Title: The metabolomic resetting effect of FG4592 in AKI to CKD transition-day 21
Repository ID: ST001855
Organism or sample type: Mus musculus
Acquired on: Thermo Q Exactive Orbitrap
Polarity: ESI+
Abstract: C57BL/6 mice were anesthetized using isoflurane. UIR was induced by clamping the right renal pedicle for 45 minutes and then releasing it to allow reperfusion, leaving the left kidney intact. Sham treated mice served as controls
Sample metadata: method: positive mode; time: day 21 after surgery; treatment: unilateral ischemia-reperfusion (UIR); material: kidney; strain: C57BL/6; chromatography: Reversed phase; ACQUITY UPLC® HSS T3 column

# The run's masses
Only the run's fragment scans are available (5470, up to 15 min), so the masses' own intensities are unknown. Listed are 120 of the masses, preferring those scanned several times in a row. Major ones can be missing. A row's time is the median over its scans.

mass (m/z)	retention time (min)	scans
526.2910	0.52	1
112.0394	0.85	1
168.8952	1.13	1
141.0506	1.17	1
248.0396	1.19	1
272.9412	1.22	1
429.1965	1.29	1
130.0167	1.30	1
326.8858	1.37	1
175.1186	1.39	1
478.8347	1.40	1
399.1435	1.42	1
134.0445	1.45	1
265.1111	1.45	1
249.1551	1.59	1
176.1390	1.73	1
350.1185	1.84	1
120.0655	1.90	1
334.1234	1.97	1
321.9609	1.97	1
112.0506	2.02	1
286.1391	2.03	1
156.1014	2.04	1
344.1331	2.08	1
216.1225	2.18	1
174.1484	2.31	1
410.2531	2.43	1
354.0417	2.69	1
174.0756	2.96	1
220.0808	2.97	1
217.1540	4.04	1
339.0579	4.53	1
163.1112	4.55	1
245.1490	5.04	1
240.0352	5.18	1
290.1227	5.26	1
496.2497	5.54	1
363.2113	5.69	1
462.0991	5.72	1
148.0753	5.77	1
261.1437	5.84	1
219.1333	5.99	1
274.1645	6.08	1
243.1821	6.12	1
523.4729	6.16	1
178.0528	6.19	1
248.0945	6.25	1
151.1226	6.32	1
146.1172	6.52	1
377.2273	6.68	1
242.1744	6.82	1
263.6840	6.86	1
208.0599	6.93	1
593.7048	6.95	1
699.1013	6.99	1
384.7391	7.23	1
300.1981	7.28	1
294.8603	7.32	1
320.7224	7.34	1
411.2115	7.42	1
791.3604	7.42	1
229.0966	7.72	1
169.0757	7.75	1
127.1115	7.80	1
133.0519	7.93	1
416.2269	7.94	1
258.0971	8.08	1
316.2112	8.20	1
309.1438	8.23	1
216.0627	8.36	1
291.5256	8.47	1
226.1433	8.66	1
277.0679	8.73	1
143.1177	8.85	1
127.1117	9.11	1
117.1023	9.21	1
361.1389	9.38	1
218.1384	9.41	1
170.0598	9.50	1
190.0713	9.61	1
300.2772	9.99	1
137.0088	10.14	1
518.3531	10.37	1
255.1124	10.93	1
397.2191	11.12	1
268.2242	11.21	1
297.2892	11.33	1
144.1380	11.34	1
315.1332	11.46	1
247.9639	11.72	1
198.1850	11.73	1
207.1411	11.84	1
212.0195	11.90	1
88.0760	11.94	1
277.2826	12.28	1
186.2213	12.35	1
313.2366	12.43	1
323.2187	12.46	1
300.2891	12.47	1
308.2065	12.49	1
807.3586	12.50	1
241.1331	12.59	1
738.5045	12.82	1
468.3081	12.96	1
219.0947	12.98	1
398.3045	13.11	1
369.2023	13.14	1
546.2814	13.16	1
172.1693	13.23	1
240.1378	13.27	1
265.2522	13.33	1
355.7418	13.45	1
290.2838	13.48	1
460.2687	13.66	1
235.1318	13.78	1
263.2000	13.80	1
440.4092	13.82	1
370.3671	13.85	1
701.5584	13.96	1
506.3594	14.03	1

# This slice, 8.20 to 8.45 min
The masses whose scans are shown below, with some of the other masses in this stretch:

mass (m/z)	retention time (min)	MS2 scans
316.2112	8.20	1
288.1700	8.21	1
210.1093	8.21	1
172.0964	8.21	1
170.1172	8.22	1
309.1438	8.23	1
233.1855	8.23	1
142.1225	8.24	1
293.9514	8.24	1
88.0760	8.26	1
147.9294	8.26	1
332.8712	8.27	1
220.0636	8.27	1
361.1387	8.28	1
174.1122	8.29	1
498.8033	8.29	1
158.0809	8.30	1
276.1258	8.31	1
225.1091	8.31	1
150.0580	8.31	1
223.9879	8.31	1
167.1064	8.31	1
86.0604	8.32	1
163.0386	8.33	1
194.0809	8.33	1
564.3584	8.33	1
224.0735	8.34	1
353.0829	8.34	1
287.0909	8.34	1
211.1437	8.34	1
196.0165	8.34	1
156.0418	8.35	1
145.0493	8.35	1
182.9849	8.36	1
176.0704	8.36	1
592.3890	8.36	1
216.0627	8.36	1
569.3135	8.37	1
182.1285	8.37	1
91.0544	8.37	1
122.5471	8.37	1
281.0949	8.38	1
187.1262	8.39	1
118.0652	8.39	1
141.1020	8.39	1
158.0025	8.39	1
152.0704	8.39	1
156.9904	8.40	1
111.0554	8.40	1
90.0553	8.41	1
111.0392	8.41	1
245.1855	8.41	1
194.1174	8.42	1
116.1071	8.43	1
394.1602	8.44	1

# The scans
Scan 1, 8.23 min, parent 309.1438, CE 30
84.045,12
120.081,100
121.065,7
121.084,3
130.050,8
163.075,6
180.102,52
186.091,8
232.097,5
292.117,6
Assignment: Ion C15H21N2O5+, likely [M+H]+ of C15H20N2O5; structure open. Estimated probability 1.00. Likely class: Carboxylic acids and derivatives.
Peaks: 292.117 C15H18NO5+ loss of NH3 | 232.097 C13H14NO3+ loss of C2H7NO2 | 186.091 C12H12NO+ | 180.102 C10H14NO2+ | 163.075 C10H11O2+ | 130.050 C5H8NO3+ | 121.065 C8H9O+ | 120.081 C8H10N+ | 84.045 C4H6NO+
Possible structures for C15H20N2O5 [M+H]+ (probability): 23% COC(=O)C(Cc1ccccc1)NC(=O)CCC(N)C(=O)O (in silico) | 77% not listed

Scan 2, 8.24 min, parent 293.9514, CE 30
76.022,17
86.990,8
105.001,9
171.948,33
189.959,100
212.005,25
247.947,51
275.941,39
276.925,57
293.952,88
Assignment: Reads as inorganic or metal-containing ion. Estimated probability 0.80.

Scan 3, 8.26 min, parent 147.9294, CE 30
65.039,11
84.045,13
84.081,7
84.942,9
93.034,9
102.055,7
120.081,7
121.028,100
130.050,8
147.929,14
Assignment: No formula scored well. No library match. The spectrum may be mixed.

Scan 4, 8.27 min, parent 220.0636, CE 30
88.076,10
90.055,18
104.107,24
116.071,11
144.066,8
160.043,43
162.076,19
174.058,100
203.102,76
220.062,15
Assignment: Ion C8H14NO4S+, likely [M+H]+ of C8H13NO4S; structure open. Estimated probability 0.98. Likely class: Carboxylic acids and derivatives.
Peaks: 220.062 precursor | 174.058 C7H12NO2S+ loss of CH2O2 | 162.076 C6H12NO4+ loss of C2H2S | 160.043 C6H10NO2S+ loss of C2H4O2 | 144.066 C6H10NO3+ loss of C2H4OS | 116.071 C5H10NO2+ | 104.107 C5H14NO+ | 90.055 C3H8NO2+ | 88.076 C4H10NO+

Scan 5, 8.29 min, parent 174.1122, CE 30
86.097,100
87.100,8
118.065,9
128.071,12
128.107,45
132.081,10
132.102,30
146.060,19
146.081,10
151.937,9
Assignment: Ion C8H16NO3+, likely [M+H]+ of C8H15NO3; structure open. Estimated probability 0.93. Likely class: Carboxylic acids and derivatives.
Peaks: 146.081 C6H12NO3+ loss of C2H4 | 132.102 C6H14NO2+ loss of C2H2O | 128.107 C7H14NO+ loss of CH2O2 | 128.071 C6H10NO2+ loss of C2H6O | 86.097 C5H12N+ loss of C3H4O3
Possible structures for C8H15NO3 [M+H]+ (probability): 35% N-acetyl-l-leucine, CC(=O)NC(CC(C)C)C(=O)O | 6% N-Acetyl-allo-isoleucine, CCC(C)C(NC(C)=O)C(=O)O | 6% N-acetyl-d-norleucine, CCCCC(NC(C)=O)C(=O)O | 53% not listed

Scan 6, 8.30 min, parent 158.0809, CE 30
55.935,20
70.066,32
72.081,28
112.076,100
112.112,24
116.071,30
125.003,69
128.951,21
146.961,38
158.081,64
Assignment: Likely N-acetylproline, CC(=O)N1CCCC1C(=O)O (C7H11NO3, [M+H]+). The spectrum may be mixed.

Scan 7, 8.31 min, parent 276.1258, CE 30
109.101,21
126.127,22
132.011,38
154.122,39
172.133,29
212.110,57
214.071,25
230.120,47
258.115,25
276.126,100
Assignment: [M+H]+ of C12H21NO4S; best candidate, uncertain: 2-(7-carboxyheptyl)-1,3-thiazolidine-4-carboxylic acid, O=C(O)CCCCCCCC1NC(C(=O)O)CS1. Estimated probability 0.65. Likely class: Carboxylic acids and derivatives.
Peaks: 276.126 precursor | 212.110 C11H18NOS+ loss of CH2O2 + H2O | 172.133 C9H18NO2+ | 154.122 C9H16NO+ | 132.011 C4H6NO2S+ | 126.127 C8H16N+ | 109.101 C8H13+
Possible structures for C12H21NO4S [M+H]+ (probability): 65% 2-(7-carboxyheptyl)-1,3-thiazolidine-4-carboxylic acid, O=C(O)CCCCCCCC1NC(C(=O)O)CS1 | 35% not listed

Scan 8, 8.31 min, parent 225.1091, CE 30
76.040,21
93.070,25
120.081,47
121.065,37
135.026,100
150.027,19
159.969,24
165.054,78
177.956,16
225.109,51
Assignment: By mass alone: 76.040 C2H6NO2+. No formula scored well. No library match.

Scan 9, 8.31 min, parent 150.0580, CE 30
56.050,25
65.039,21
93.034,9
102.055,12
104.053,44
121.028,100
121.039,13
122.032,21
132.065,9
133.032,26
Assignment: Losses from the precursor: CH2O2 to 104.053. By mass alone: 102.055 C4H8NO2+. No formula scored well. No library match. The spectrum may be mixed.

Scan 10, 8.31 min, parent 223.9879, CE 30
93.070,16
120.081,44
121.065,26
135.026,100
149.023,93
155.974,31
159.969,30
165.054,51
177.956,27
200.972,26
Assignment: Reads as inorganic or metal-containing ion. A better scan would help confirm this. Estimated probability 0.78. The spectrum may be mixed.

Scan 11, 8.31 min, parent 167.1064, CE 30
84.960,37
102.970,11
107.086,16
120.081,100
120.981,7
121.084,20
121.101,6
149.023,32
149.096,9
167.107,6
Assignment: By mass alone: 149.096 C10H13O+, 121.101 C9H13+, 120.081 C8H10N+, 107.086 C8H11+. No formula scored well. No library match. The spectrum may be mixed.

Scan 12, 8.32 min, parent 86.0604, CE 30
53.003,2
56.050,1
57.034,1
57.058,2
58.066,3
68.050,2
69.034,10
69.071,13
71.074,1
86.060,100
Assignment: Ion C4H8NO+, likely [M+H]+ of C4H7NO; structure open. Estimated probability 0.94. The spectrum may be mixed.
Peaks: 86.060 precursor | 69.034 C4H5O+ loss of NH3 | 68.050 C4H6N+ loss of H2O | 58.066 C3H8N+ loss of CO | 57.034 C3H5O+ loss of CH3N | 56.050 C3H6N+ loss of CH2O
Possible structures (probability): 12% 2-Pyrrolidinone, OC1=NCCC1 as [M+H]+ | 4% gamma-Aminobutyric acid, NCCCC(=O)O as [M+H-H2O]+ | 84% not listed

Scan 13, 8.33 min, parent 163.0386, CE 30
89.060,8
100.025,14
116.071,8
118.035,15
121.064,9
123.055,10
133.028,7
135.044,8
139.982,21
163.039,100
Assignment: Losses from the precursor: CO to 135.044, CH2O to 133.028. By mass alone: 116.071 C5H10NO2+, 89.060 C4H9O2+. No formula scored well. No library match. The spectrum may be mixed.

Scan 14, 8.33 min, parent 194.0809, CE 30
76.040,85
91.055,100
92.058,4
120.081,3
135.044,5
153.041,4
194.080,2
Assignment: Best structure, with high confidence: Phenylacetylglycine, O=C(O)CNC(=O)Cc1ccccc1 (C10H11NO3, [M+H]+). Estimated probability 0.93. Likely class: Carboxylic acids and derivatives.
Peaks: 194.080 precursor | 135.044 C8H7O2+ loss of C2H5NO | 91.055 C7H7+ benzyl/tropylium | 76.040 C2H6NO2+
Possible structures for C10H11NO3 [M+H]+ (probability): 93% Phenylacetylglycine, O=C(O)CNC(=O)Cc1ccccc1 | 7% not listed

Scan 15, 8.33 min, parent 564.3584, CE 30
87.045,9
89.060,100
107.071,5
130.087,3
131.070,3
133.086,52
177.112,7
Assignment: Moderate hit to dodecaethylene glycol, OCCOCCOCCOCCOCCOCCOCCOCCOCCOCCOCCOCCO; C24H50O13 as [M+NH4]+. The formula is firmer than the structure. Belongs to Organic oxygen compounds > Organooxygen compounds.
Peaks: 177.112 C8H17O4+ | 133.086 C6H13O3+ | 131.070 C6H11O3+ | 89.060 C4H9O2+ | 87.045 C4H7O2+

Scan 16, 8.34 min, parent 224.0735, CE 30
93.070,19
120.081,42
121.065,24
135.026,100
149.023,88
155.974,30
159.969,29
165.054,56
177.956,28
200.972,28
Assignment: Ion C11H14NO2S+, likely [M+H]+ of C11H13NO2S; structure open. The spectrum may be mixed.

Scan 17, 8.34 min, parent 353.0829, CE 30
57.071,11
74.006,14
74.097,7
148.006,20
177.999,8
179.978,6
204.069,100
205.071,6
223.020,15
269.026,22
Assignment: By mass alone: 74.097 C4H12N+, 57.071 C4H9+. Candidate ion formulas, none certain: C12H21N2O6S2+, score 0.48. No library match.

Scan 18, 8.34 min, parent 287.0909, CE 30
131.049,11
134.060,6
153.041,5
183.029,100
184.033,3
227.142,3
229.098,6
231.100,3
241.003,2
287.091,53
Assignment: No formula scored well. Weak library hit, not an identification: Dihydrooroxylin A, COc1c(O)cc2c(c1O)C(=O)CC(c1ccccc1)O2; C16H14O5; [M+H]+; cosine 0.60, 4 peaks.

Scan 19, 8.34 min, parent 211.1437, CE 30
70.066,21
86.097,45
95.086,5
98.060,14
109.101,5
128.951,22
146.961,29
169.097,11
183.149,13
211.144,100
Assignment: Ion C11H19N2O2+, likely [M+H]+ of C11H18N2O2; structure open. Estimated probability 0.95. Likely class: Carboxylic acids and derivatives.
Peaks: 211.144 precursor | 183.149 C10H19N2O+ loss of CO | 169.097 C8H13N2O2+ loss of C3H6 | 109.101 C8H13+ | 98.060 C5H8NO+ | 95.086 C7H11+ | 86.097 C5H12N+ | 70.066 C4H8N+
Possible structures for C11H18N2O2 [M+H]+ (probability): 11% Cyclo(proline-leucine), CC(C)CC1NC(=O)C2CCCN2C1=O | 89% not listed

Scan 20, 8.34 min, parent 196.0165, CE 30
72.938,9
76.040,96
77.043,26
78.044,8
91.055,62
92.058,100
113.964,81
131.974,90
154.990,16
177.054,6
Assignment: Reads as iron adduct ion (FeC6H10N3O+). Estimated probability 0.95.

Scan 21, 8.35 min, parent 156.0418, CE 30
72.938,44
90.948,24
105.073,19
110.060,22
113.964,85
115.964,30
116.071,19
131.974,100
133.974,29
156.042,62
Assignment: Best ion formula, uncertain: C8H7NNaO+. This ion alone may not settle the call. Some main peaks are unassigned, so the spectrum may be mixed. The spectrum may be mixed.

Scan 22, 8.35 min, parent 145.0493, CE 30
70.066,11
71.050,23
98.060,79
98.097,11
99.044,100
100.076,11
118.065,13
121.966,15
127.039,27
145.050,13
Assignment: Losses from the precursor: H2O to 127.039, CH2O2 to 99.044, C2H2O3 to 71.050. By mass alone: 127.039 C6H7O3+, 99.044 C5H7O2+, 71.050 C4H7O+. No formula scored well. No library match.

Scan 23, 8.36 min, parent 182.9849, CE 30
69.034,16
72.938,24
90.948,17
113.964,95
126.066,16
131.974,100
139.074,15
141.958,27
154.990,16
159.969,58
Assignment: Reads as iron adduct ion (FeC5H7N2O2+). Estimated probability 0.88.

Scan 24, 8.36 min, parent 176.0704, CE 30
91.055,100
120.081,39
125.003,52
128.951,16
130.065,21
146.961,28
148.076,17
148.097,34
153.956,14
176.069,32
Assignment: [M+H-H2O]+ of C10H11NO3; best candidate, uncertain: Phenylacetylglycine, O=C(O)CNC(=O)Cc1ccccc1. This ion alone may not settle the call. Estimated probability 0.55.
Peaks: 176.069 precursor | 148.076 C9H10NO+ loss of CO | 130.065 C9H8N+ loss of CH2O2 | 120.081 C8H10N+ loss of C2O2 | 91.055 C7H7+ loss of C3H3NO2

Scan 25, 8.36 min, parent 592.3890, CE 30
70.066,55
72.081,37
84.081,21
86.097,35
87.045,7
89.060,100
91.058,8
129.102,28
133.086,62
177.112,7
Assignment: By mass alone: 133.086 C6H13O3+, 129.102 C6H13N2O+, 89.060 C4H9O2+, 87.045 C4H7O2+, 86.097 C5H12N+, 84.081 C5H10N+, 72.081 C4H10N+, 70.066 C4H8N+. No formula scored well. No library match.

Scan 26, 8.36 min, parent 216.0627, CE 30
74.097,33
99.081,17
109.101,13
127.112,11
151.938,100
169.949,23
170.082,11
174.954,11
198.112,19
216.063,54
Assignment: Comes out with scan 14, and together they fit one molecule, C10H11NO3, as [M+H]+ there and [M+Na]+ here. The ion is then C10H11NNaO3+.

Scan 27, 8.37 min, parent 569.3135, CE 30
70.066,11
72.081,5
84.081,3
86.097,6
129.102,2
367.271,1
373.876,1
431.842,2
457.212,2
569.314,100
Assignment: Comes out with scan 15, and the two masses fit one molecule, C24H50O13, as [M+NH4]+ there and [M+Na]+ here. From this scan alone: By mass alone: 129.102 C6H13N2O+, 86.097 C5H12N+, 84.081 C5H10N+, 72.081 C4H10N+, 70.066 C4H8N+. No formula scored well. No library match.

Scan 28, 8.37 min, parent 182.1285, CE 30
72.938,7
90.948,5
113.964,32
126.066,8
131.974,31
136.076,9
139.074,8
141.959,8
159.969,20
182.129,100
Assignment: Composition C9H16N3O+; not identified further. This ion alone may not settle the call.

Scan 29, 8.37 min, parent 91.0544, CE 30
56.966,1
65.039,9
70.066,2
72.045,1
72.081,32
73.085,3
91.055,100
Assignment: Composition C7H7+; not identified further. May be an in-source fragment. The spectrum may be mixed.

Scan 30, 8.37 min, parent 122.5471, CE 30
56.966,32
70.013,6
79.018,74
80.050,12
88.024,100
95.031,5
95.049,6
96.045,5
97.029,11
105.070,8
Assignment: No formula scored well. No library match. The spectrum may be mixed.

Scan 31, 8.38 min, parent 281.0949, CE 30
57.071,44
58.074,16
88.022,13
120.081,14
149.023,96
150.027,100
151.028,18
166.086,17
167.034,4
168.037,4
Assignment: Best ion formula, uncertain: C13H17N2O3S+. This ion alone may not settle the call. Estimated probability 0.67.
Peaks: 166.086 C9H12NO2+ | 149.023 C8H5O3+ | 120.081 C8H10N+ | 88.022 C3H6NS+ | 57.071 C4H9+

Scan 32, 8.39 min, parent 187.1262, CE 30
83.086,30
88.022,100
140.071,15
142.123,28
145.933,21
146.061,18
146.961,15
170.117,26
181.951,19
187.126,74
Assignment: By mass alone: 83.086 C6H11+. No formula scored well. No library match. The spectrum may be mixed.

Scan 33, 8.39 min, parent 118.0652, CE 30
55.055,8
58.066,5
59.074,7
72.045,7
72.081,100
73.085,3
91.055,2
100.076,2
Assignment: Composition C8H8N+; not identified further. The spectrum may be mixed.

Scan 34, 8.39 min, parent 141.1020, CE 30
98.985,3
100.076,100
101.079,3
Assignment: Composition C7H13N2O+; not identified further. Estimated probability 1.00.
Peaks: 100.076 C5H10NO+ loss of C2H3N

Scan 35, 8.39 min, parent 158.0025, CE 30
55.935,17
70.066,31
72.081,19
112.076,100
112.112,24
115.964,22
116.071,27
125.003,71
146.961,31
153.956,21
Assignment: Reads as iron adduct ion (FeC5H10O2+). A better scan would help confirm this. Estimated probability 0.95. The spectrum may be mixed.

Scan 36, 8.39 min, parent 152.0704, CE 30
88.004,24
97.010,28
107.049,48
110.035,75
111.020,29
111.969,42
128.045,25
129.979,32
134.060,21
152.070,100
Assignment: Ion C8H10NO2+, likely [M+H]+ of C8H9NO2; structure open.

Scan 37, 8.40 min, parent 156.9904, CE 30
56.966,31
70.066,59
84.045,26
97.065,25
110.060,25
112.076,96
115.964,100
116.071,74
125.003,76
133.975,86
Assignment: No formula scored well. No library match. The spectrum may be mixed.

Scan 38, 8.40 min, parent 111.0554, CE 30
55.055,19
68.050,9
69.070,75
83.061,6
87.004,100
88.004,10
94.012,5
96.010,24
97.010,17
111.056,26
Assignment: Best ion formula, uncertain: C5H7N2O+. The call may need more than this one scan. Some main peaks are unassigned, so the spectrum may be mixed. The spectrum may be mixed.

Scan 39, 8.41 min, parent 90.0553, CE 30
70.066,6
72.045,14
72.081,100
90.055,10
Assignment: Composition C3H8NO2+; not identified further. Some main peaks are unassigned, so the spectrum may be mixed.

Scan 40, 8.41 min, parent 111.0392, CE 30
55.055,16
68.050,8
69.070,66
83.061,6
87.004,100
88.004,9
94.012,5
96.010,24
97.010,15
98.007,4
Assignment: No formula scored well. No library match. The spectrum may be mixed.

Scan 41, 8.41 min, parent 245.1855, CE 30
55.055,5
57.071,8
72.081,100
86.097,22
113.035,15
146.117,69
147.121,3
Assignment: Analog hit: Valylproline | CC(C)C(N)C(=O)N1CCCC1C(=O)O | [M+H]+ | delta +30.0470 | +C2H6. That gives C12H24N2O3 ([M+H]+). The scaffold is a hypothesis.
Peaks: 146.117 C7H16NO2+ loss of C5H9NO | 86.097 C5H12N+ | 72.081 C4H10N+ | 55.055 C4H7+

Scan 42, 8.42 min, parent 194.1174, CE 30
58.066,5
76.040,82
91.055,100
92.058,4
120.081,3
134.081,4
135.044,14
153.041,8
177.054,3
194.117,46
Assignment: Composition C11H16NO2+; not identified further. Estimated probability 1.00.
Peaks: 194.117 precursor | 135.044 C8H7O2+ loss of C3H9N | 91.055 C7H7+ | 76.040 C2H6NO2+ | 58.066 C3H8N+

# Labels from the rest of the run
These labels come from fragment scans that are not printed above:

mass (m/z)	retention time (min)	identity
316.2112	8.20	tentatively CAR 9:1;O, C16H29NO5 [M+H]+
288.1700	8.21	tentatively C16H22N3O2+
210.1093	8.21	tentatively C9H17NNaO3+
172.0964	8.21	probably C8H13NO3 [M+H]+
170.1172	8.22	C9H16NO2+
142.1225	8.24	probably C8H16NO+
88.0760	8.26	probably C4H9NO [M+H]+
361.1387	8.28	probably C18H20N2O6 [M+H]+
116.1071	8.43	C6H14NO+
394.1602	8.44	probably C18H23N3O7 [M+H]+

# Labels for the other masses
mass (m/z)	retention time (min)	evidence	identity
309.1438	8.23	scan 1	probably C15H20N2O5 [M+H]+
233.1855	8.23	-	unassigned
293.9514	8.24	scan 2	probably an inorganic or metal-containing ion
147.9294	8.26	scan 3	unassigned
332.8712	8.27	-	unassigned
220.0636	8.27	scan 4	probably C8H13NO4S [M+H]+
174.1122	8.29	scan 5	probably C8H15NO3 [M+H]+
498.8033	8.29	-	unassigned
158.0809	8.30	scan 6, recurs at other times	likely N-acetylproline, C7H11NO3 [M+H]+ (the spectrum may be mixed) (perhaps background, or a peak's tail)
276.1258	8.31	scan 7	tentatively 2-(7-carboxyheptyl)-1,3-thiazolidine-4-carboxylic acid, C12H21NO4S [M+H]+
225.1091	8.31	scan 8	unassigned
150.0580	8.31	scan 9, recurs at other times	unassigned (perhaps background, or a peak's tail)
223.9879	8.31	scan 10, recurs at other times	probably an inorganic or metal-containing ion (perhaps background, or a peak's tail)
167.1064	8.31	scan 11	unassigned
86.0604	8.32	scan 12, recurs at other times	probably C4H7NO [M+H]+ (the spectrum may be mixed) (perhaps background, or a peak's tail)
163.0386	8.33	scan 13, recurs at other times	unassigned (perhaps background, or a peak's tail)
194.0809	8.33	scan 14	Phenylacetylglycine, C10H11NO3 [M+H]+
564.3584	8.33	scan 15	tentatively dodecaethylene glycol or an isomer, C24H50O13 [M+NH4]+, usually a lab contaminant
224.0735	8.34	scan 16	probably C11H13NO2S [M+H]+ (the spectrum may be mixed)
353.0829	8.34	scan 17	unassigned
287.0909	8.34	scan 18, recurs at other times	unassigned (perhaps background, or a peak's tail)
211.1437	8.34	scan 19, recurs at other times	probably C11H18N2O2 [M+H]+ (perhaps background, or a peak's tail)
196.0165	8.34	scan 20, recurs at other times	probably an iron adduct ion (perhaps background, or a peak's tail)
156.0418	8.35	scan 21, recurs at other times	tentatively C8H7NNaO+ (the spectrum may be mixed) (perhaps background, or a peak's tail)
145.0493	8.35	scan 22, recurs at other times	unassigned (perhaps background, or a peak's tail)
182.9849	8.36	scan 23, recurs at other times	probably an iron adduct ion (perhaps background, or a peak's tail)
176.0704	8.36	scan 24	tentatively Phenylacetylglycine, C10H11NO3 [M+H-H2O]+
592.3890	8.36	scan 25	unassigned
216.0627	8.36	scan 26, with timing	probably [M+Na]+ of the molecule that gives 194.0809 (Phenylacetylglycine)
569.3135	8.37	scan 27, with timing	probably [M+Na]+ of the molecule that gives 564.3584 (tentatively dodecaethylene glycol or an isomer), usually a lab contaminant
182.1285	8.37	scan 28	probably C9H16N3O+
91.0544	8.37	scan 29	probably C7H7+ (the spectrum may be mixed)
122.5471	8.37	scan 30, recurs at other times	unassigned (perhaps background, or a peak's tail)
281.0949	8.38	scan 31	tentatively C13H17N2O3S+
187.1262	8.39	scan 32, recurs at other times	unassigned (perhaps background, or a peak's tail)
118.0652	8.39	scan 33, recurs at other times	probably C8H8N+ (the spectrum may be mixed) (perhaps background, or a peak's tail)
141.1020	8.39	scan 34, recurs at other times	C7H13N2O+ (perhaps background, or a peak's tail)
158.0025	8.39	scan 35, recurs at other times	probably an iron adduct ion (perhaps background, or a peak's tail)
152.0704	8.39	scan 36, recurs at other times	probably C8H9NO2 [M+H]+ (perhaps background, or a peak's tail)
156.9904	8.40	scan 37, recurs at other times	unassigned (perhaps background, or a peak's tail)
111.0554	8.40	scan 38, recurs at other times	tentatively C5H7N2O+ (the spectrum may be mixed) (perhaps background, or a peak's tail)
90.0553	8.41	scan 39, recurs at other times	probably C3H8NO2+ (the spectrum may be mixed) (perhaps background, or a peak's tail)
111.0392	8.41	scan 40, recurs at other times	unassigned (perhaps background, or a peak's tail)
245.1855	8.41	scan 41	probably C12H24N2O3 [M+H]+
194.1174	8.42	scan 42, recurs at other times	C11H16NO2+ (perhaps background, or a peak's tail)

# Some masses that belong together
- At 8.33 min, 2 masses probably come from one molecule, Phenylacetylglycine (C10H11NO3): 194.0809 [M+H]+ and 216.0627 [M+Na]+.
- At 8.33 min, 2 masses probably come from one molecule, tentatively dodecaethylene glycol or an isomer (C24H50O13), usually a lab contaminant: 564.3584 [M+NH4]+ and 569.3135 [M+Na]+.